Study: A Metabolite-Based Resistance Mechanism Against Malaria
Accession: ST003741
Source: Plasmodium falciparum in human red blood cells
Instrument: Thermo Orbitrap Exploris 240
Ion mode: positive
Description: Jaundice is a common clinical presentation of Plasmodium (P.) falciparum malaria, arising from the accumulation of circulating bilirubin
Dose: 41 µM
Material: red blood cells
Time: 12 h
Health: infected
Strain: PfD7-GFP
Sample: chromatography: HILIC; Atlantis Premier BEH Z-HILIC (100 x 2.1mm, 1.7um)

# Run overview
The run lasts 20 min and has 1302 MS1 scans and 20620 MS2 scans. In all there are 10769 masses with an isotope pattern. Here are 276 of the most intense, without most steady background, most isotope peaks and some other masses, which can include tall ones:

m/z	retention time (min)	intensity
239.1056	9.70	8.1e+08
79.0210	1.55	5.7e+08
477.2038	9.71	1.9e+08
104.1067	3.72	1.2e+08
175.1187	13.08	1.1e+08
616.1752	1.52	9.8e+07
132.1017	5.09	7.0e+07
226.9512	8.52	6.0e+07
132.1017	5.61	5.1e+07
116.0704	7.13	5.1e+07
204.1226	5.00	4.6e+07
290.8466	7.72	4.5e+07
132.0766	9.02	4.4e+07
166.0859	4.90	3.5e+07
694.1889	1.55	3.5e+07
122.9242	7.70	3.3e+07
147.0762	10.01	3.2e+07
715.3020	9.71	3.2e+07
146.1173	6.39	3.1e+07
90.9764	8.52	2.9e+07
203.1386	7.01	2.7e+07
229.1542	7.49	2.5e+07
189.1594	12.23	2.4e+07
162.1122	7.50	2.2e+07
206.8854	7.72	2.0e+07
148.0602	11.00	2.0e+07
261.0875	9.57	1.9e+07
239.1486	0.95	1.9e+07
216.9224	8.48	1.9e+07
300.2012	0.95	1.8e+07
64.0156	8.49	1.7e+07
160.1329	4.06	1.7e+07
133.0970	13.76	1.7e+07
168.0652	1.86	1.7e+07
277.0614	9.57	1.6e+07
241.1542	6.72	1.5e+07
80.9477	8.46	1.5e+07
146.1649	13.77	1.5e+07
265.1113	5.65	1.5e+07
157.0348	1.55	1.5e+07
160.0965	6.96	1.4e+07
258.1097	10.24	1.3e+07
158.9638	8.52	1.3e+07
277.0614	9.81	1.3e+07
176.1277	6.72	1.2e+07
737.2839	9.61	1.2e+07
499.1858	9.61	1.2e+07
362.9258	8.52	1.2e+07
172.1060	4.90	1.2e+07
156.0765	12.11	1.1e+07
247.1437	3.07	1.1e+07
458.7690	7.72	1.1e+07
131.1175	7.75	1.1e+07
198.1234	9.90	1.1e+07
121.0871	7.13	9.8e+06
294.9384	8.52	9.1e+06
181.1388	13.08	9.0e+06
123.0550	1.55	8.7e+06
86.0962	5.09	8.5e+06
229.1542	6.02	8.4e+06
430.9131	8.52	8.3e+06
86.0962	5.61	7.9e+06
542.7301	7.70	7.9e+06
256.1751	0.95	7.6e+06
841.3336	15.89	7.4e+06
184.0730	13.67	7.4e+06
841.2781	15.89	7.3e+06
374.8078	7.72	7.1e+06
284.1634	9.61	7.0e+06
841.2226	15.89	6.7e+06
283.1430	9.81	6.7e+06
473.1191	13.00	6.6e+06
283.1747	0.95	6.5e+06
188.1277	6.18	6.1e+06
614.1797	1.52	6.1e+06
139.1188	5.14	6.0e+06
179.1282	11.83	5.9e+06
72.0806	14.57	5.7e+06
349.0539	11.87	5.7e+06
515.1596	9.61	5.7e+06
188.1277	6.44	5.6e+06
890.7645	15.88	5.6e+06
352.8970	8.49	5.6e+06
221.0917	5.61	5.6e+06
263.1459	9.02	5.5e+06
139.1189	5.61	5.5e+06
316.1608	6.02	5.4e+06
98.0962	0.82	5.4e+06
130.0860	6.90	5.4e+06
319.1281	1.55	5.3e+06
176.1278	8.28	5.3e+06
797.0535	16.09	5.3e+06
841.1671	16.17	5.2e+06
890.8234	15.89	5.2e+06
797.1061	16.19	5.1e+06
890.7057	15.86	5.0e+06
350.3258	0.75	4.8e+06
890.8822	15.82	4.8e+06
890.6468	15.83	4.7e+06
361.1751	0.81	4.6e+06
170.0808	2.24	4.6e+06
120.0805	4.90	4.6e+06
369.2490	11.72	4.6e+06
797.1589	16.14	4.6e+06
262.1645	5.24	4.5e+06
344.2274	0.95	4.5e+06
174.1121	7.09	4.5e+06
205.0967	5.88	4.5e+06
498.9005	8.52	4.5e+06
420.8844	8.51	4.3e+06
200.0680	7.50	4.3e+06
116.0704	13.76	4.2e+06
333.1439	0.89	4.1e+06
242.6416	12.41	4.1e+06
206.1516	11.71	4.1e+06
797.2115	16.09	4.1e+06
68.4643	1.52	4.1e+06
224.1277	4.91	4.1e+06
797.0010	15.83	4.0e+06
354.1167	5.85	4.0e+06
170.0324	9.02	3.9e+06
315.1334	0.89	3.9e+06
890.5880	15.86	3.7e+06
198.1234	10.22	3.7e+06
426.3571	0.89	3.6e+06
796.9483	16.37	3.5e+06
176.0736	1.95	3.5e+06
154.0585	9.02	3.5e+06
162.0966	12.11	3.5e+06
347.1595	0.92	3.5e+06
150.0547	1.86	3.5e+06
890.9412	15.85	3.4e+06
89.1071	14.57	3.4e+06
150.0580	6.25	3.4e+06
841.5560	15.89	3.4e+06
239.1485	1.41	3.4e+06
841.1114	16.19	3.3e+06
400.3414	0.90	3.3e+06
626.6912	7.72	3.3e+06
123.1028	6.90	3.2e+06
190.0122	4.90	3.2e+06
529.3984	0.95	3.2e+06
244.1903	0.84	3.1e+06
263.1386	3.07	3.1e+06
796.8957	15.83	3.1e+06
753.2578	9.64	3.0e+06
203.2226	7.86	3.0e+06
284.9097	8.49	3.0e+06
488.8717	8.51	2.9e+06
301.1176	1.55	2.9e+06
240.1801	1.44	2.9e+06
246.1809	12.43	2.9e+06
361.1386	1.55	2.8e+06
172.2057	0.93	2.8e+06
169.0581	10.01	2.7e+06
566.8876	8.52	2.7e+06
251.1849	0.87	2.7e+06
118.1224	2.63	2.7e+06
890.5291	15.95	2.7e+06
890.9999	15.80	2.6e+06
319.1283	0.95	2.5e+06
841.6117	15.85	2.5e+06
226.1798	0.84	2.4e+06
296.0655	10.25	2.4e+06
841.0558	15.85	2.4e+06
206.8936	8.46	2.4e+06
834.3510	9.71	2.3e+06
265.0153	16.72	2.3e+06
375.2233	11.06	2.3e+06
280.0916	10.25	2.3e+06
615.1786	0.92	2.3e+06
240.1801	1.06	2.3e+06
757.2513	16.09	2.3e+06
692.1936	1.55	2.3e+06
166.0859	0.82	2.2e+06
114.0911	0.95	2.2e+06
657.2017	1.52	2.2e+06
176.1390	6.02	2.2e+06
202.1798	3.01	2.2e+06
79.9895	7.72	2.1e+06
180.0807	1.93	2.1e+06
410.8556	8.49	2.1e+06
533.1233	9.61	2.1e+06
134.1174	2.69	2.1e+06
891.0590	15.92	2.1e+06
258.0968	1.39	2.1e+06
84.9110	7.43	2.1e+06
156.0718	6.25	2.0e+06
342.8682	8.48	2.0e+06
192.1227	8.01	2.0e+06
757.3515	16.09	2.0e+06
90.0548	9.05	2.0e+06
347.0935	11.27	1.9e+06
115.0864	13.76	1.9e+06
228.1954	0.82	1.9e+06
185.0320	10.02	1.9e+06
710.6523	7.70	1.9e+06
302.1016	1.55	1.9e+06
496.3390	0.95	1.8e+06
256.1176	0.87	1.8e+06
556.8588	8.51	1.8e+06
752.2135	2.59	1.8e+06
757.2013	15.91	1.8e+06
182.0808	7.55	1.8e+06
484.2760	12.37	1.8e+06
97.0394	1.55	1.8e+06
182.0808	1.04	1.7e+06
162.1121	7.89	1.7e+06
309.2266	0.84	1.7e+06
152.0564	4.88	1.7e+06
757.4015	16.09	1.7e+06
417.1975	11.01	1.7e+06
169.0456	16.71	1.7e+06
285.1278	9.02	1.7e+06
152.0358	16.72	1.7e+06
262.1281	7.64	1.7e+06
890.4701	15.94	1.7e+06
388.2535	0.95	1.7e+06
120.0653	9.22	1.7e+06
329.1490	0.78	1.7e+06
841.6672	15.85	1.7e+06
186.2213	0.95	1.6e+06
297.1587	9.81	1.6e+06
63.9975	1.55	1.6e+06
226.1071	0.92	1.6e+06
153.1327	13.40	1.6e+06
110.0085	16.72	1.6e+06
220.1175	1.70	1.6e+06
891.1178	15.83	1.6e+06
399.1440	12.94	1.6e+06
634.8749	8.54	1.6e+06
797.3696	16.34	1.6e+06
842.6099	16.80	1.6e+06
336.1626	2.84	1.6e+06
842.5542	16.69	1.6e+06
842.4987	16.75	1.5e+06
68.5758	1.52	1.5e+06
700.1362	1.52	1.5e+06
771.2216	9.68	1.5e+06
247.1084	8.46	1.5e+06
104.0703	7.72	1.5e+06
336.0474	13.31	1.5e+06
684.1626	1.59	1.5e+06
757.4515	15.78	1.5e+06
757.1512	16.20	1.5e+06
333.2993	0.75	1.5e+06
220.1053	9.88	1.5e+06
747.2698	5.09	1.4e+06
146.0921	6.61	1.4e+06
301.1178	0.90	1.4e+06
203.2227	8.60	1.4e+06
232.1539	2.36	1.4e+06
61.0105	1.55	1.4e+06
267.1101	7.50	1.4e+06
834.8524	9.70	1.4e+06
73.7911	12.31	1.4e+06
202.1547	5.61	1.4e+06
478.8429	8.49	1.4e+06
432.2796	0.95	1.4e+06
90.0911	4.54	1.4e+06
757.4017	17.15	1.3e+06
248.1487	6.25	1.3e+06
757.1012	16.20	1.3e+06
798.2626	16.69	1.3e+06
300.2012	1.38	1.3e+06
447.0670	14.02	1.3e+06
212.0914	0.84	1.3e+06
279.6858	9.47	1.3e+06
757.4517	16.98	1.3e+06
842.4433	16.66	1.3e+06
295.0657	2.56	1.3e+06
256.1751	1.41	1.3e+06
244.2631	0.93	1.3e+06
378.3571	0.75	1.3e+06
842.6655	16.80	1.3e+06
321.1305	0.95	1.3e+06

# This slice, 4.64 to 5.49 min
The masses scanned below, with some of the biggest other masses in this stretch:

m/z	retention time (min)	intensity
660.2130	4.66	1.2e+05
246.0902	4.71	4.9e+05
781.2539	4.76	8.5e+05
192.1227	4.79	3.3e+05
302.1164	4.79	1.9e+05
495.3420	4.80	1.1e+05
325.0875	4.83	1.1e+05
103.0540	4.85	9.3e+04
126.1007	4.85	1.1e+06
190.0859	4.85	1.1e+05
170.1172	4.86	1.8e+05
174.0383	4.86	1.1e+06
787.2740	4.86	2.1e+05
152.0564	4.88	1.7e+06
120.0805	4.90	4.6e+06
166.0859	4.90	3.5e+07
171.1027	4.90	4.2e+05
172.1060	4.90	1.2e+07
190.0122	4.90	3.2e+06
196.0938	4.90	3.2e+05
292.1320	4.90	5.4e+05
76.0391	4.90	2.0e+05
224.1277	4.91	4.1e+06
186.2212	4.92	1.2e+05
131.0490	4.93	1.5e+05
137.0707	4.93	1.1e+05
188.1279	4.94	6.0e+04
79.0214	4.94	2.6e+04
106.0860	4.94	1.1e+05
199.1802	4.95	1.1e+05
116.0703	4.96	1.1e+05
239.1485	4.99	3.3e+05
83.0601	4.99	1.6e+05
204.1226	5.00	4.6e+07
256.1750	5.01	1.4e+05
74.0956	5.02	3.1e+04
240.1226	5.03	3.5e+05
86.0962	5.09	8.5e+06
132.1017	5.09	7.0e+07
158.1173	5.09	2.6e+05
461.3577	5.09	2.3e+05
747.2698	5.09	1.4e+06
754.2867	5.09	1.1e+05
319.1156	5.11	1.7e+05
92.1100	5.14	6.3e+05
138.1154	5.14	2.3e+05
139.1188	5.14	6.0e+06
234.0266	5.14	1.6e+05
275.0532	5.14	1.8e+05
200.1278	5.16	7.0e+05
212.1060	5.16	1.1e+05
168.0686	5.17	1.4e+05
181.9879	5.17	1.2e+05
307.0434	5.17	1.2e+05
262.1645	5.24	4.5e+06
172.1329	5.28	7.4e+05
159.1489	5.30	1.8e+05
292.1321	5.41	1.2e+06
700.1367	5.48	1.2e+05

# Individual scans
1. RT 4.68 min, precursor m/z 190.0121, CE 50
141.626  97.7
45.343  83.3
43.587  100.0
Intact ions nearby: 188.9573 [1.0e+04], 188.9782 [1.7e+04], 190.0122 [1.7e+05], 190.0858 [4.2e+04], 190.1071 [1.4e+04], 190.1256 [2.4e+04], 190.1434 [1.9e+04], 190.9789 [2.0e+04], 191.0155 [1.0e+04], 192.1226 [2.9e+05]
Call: The ion is C5H5KN5O+. This ion alone may not settle the call. Some main peaks are unassigned, so the spectrum may be mixed.

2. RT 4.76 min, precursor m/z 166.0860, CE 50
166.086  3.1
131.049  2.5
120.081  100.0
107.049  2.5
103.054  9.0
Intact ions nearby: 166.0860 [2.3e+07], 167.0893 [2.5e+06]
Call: Phenylalanine, C9H11NO2, [M+H]+, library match (level 2). SMILES NC(Cc1ccccc1)C(=O)O.
Peak formulas, by exact mass:
166.086 precursor
131.049 C9H7O+ (H2O + NH3 lost)
120.081 C8H10N+ (CH2O2 lost)
107.049 C7H7O+ (C2H5NO lost)
103.054 C8H7+ (CH5NO2 lost)

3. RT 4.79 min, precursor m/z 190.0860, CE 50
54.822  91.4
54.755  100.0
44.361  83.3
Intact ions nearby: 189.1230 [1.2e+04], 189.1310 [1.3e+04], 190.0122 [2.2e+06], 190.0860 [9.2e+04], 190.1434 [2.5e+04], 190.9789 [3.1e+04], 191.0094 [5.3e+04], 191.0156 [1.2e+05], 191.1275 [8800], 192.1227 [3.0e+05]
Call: The ion is C11H12NO2+. A better scan would help confirm this. Some main peaks are unassigned, so the spectrum may be mixed. The spectrum may be mixed.

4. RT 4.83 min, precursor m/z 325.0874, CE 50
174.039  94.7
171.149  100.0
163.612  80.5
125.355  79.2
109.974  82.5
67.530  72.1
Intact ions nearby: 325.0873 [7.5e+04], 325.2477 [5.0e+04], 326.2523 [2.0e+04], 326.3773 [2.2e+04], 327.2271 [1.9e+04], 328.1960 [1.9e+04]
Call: Comes out with scan 1, and the two masses fit one molecule, C5H5N5O, as [M+K]+ there and [2M+Na]+ here. The ion is then C10H10N10NaO2+.

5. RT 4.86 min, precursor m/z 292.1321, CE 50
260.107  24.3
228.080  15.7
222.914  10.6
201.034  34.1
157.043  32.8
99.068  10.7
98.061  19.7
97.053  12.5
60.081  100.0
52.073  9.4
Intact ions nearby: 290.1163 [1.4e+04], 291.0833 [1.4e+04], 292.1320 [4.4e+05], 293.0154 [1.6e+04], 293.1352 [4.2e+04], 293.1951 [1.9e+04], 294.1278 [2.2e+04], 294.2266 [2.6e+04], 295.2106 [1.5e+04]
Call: Losses from the precursor: CH4O to 260.107. By mass alone: 60.081 C3H10N+.

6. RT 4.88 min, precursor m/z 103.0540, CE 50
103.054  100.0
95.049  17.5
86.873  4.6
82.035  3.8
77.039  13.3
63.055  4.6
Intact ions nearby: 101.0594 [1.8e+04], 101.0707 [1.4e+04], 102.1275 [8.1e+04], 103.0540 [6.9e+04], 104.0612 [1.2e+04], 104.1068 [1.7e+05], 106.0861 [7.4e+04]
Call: Tentative composition C8H7+. May be an in-source fragment.

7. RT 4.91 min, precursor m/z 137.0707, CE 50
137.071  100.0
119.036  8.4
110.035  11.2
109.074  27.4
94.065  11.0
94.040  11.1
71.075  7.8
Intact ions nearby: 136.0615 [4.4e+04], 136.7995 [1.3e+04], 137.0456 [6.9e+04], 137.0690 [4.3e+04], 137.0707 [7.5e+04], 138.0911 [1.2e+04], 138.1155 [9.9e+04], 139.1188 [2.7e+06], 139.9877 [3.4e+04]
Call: The ion is C7H9N2O+. A better scan would help confirm this. The spectrum may be mixed.

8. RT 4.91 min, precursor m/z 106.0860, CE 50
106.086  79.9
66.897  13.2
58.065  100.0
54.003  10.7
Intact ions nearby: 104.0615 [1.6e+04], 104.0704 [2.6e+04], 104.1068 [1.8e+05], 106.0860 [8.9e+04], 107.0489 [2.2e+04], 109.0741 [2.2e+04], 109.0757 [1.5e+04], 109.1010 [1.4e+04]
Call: The ion is C4H12NO2+.
Structure candidates for C4H8O2 [M+NH4]+, most likely first:
4-Hydroxy-2-butanone, CC(=O)CCO 0.20
not listed 0.80
Peak formulas, by exact mass:
106.086 precursor
58.065 C3H8N+ (CH4O2 lost)

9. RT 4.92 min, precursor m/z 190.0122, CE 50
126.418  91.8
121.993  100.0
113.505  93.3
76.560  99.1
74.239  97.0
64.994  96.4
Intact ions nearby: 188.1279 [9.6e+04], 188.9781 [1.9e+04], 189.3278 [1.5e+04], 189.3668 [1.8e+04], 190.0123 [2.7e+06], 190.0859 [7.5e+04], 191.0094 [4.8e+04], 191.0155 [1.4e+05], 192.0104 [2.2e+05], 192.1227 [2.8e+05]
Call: The ion is C5H5KN5O+. This ion alone may not settle the call. Some main peaks are unassigned, so the spectrum may be mixed.

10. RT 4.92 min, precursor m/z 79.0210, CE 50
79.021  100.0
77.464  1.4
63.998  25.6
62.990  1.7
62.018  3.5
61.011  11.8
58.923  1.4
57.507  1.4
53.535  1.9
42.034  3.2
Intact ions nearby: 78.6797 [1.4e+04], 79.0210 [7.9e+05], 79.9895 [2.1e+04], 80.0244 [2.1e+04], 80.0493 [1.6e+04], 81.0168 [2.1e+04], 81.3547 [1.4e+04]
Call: [M+H]+ of C2H6OS, probably Dimethyl sulfoxide, C[S+](C)[O-].
Structure candidates for C2H6OS [M+H]+, most likely first:
Dimethyl sulfoxide, C[S+](C)[O-] 0.89
not listed 0.11
Peak formulas, by exact mass:
79.021 precursor
62.990 CH3OS+ (CH4 lost)
61.011 C2H5S+ (H2O lost)

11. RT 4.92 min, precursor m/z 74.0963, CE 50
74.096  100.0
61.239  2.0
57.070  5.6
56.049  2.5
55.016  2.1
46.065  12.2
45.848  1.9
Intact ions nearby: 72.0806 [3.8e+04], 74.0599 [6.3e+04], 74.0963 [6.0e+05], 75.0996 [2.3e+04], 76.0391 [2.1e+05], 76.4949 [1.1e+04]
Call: The ion is C4H12N+. May be an in-source fragment.
Peak formulas, by exact mass:
74.096 precursor
57.070 C4H9+ (NH3 lost)
46.065 C2H8N+ (C2H4 lost)

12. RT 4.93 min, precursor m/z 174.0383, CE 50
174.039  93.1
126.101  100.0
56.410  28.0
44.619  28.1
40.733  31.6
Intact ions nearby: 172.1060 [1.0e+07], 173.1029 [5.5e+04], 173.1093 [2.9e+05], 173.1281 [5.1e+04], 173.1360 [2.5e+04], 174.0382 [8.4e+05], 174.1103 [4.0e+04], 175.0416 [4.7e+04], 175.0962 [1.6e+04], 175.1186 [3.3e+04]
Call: This mass peaks at the same time as that of scan 1, and together they fit one molecule, C5H5N5O, as [M+K]+ there and [M+Na]+ here. So this ion is probably C5H5N5NaO+.

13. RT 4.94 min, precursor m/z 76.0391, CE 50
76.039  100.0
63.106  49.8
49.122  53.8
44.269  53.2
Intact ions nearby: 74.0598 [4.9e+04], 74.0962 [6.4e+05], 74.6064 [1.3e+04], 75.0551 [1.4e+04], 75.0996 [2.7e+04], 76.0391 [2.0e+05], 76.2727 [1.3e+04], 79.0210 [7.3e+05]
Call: The ion is C2H6NO2+. A better scan would help confirm this. Some main peaks are unassigned, so the spectrum may be mixed.

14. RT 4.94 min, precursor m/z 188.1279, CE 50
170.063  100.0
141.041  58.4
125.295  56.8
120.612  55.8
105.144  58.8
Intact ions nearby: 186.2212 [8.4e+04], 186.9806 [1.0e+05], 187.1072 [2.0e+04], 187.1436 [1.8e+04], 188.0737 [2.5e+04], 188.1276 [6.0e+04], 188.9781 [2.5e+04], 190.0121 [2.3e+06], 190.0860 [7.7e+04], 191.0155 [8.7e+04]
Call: The ion is C9H18NO3+. A better scan would help confirm this. Some main peaks are unassigned, so the spectrum may be mixed.

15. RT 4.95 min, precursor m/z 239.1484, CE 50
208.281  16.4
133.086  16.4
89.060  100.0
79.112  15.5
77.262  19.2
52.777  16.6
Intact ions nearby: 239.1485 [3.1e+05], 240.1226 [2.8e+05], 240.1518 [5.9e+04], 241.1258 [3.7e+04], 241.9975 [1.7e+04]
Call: Tentatively pentaethylene glycol, OCCOCCOCCOCCOCCO (C10H22O6, [M+H]+).
Structure candidates for C10H22O6 [M+H]+, most likely first:
pentaethylene glycol, OCCOCCOCCOCCOCCO 0.59
COCC(O)COCCOCCOCCO 0.03
not listed 0.38
Peak formulas, by exact mass:
133.086 C6H13O3+
89.060 C4H9O2+

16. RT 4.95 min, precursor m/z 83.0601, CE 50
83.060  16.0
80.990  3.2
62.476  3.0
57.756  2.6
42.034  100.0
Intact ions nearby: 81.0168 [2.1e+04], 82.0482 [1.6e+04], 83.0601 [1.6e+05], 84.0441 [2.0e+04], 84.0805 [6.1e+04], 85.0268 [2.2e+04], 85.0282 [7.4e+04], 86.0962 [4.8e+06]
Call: The ion is C4H7N2+. A better scan would help confirm this.
Peak formulas, by exact mass:
83.060 precursor
42.034 C2H4N+ (C2H3N lost)

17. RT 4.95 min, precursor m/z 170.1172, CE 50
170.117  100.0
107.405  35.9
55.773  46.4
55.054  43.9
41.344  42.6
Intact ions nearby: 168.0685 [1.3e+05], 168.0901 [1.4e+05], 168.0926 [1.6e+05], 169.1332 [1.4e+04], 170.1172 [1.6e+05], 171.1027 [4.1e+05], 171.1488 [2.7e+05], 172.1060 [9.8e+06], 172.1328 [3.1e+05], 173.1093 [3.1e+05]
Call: The ion is C9H16NO2+. A better scan would help confirm this.

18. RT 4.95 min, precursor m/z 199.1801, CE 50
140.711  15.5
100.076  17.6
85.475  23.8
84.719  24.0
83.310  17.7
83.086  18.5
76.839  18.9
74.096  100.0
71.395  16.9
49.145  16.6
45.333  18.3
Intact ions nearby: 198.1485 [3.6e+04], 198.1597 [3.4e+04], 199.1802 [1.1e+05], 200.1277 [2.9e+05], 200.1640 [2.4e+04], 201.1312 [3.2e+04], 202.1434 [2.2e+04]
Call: Likely formula C11H22N2O ([M+H]+, ion C11H23N2O+). Some main peaks are unassigned, so the spectrum may be mixed.

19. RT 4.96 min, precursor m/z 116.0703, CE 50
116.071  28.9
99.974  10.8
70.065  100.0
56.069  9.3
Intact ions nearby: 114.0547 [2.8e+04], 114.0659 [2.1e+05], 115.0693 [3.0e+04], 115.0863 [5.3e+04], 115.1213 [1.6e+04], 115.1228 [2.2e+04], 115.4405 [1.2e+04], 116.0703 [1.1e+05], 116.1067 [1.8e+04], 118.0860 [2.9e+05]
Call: Likely formula C5H9NO2 ([M+H]+, ion C5H10NO2+).
Structure candidates for C5H9NO2 [M+H]+, most likely first:
Proline, O=C(O)C1CCCN1 0.37
not listed 0.63
Peak formulas, by exact mass:
116.071 precursor
70.065 C4H8N+ (CH2O2 lost)

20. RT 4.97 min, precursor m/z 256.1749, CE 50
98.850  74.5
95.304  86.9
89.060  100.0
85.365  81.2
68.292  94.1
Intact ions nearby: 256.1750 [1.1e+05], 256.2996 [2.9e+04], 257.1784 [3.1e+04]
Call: The ion is C10H26NO6+. This ion alone may not settle the call. Some main peaks are unassigned, so the spectrum may be mixed.

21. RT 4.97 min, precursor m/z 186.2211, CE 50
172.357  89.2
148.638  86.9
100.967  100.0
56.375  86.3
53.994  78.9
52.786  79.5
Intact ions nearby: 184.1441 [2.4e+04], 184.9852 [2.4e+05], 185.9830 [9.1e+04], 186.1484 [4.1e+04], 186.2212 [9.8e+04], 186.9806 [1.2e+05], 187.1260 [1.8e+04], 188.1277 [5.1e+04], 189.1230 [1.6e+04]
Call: The ion is C12H28N+. A better scan would help confirm this. Some main peaks are unassigned, so the spectrum may be mixed. The spectrum may be mixed.

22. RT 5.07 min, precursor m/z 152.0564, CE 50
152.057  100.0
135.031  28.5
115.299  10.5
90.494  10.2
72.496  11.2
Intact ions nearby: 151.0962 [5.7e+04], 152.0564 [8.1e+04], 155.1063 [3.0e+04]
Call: This mass peaks at the same time as that of scan 1, and together they fit one molecule, C5H5N5O, as [M+K]+ there and [M+H]+ here. The ion is then C5H6N5O+.

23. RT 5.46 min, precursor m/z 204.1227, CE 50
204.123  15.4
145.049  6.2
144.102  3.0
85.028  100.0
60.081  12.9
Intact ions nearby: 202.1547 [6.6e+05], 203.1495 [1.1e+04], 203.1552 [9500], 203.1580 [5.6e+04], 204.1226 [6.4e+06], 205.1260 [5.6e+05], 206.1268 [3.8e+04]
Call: The ion is C9H18NO4+.
Peak formulas, by exact mass:
204.123 precursor
145.049 C6H9O4+ (C3H9N lost)
85.028 C4H5O2+
60.081 C3H10N+

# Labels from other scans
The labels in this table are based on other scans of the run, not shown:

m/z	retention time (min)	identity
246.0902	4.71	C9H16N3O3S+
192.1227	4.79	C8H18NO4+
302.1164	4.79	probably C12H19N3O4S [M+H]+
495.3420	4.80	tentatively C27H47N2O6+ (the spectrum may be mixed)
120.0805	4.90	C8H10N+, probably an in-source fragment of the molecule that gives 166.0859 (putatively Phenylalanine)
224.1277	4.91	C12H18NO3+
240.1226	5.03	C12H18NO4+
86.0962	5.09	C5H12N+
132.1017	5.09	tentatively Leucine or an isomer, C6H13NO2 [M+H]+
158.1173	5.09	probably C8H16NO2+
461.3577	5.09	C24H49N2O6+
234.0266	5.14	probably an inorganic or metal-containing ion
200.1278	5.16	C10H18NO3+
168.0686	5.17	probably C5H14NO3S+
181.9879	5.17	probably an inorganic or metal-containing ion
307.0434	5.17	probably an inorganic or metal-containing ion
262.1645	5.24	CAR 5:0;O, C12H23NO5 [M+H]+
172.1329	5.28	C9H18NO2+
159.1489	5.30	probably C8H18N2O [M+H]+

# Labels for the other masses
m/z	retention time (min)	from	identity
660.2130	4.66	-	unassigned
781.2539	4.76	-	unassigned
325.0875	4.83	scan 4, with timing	probably [2M+Na]+ of the molecule that gives 190.0122 (C5H5N5O)
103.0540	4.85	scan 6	tentatively C8H7+
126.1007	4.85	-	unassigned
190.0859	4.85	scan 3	probably C11H12NO2+ (the spectrum may be mixed)
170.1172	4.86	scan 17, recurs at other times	probably C9H16NO2+ (perhaps background, or a peak's tail)
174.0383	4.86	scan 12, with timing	probably [M+Na]+ of the molecule that gives 190.0122 (C5H5N5O)
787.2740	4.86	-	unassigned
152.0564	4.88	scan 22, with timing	probably [M+H]+ of the molecule that gives 190.0122 (C5H5N5O)
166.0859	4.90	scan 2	putatively Phenylalanine, C9H11NO2 [M+H]+
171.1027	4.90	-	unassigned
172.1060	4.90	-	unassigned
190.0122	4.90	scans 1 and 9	probably C5H5KN5O+ (the spectrum may be mixed), which with 152.0564, 174.0383 and 325.0875 fits [M+K]+ of C5H5N5O
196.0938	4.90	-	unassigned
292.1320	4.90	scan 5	unassigned
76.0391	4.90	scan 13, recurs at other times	probably C2H6NO2+ (the spectrum may be mixed) (perhaps background, or a peak's tail)
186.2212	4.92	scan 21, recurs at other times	probably C12H28N+ (the spectrum may be mixed) (perhaps background, or a peak's tail)
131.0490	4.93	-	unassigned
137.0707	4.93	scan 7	probably C7H9N2O+ (the spectrum may be mixed)
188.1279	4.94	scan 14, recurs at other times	probably C9H18NO3+ (the spectrum may be mixed) (perhaps background, or a peak's tail)
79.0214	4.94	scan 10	likely Dimethyl sulfoxide, C2H6OS [M+H]+, usually a lab contaminant
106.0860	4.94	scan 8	C4H12NO2+
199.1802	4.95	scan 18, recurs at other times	probably C11H22N2O [M+H]+ (the spectrum may be mixed) (perhaps background, or a peak's tail)
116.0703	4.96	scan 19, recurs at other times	probably C5H9NO2 [M+H]+ (perhaps background, or a peak's tail)
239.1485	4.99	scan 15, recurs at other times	tentatively pentaethylene glycol, C10H22O6 [M+H]+, usually a lab contaminant (perhaps background, or a peak's tail)
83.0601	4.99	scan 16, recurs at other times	probably C4H7N2+ (perhaps background, or a peak's tail)
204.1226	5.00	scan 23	C9H18NO4+
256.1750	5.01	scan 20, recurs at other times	probably C10H26NO6+ (the spectrum may be mixed) (perhaps background, or a peak's tail)
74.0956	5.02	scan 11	C4H12N+
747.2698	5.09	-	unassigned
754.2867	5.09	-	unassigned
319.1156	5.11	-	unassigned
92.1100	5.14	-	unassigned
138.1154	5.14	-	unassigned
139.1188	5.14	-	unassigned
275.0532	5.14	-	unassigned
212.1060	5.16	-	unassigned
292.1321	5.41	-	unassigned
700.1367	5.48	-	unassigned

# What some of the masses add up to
- At 4.90 min, 2 masses probably come from one molecule, putatively Phenylalanine (C9H11NO2): 166.0859 [M+H]+ and 120.0805 fragment.
- At 4.90 min, 4 masses probably come from one molecule, C5H5N5O: 190.0122 [M+K]+, 152.0564 [M+H]+, 174.0383 [M+Na]+ and 325.0875 [2M+Na]+.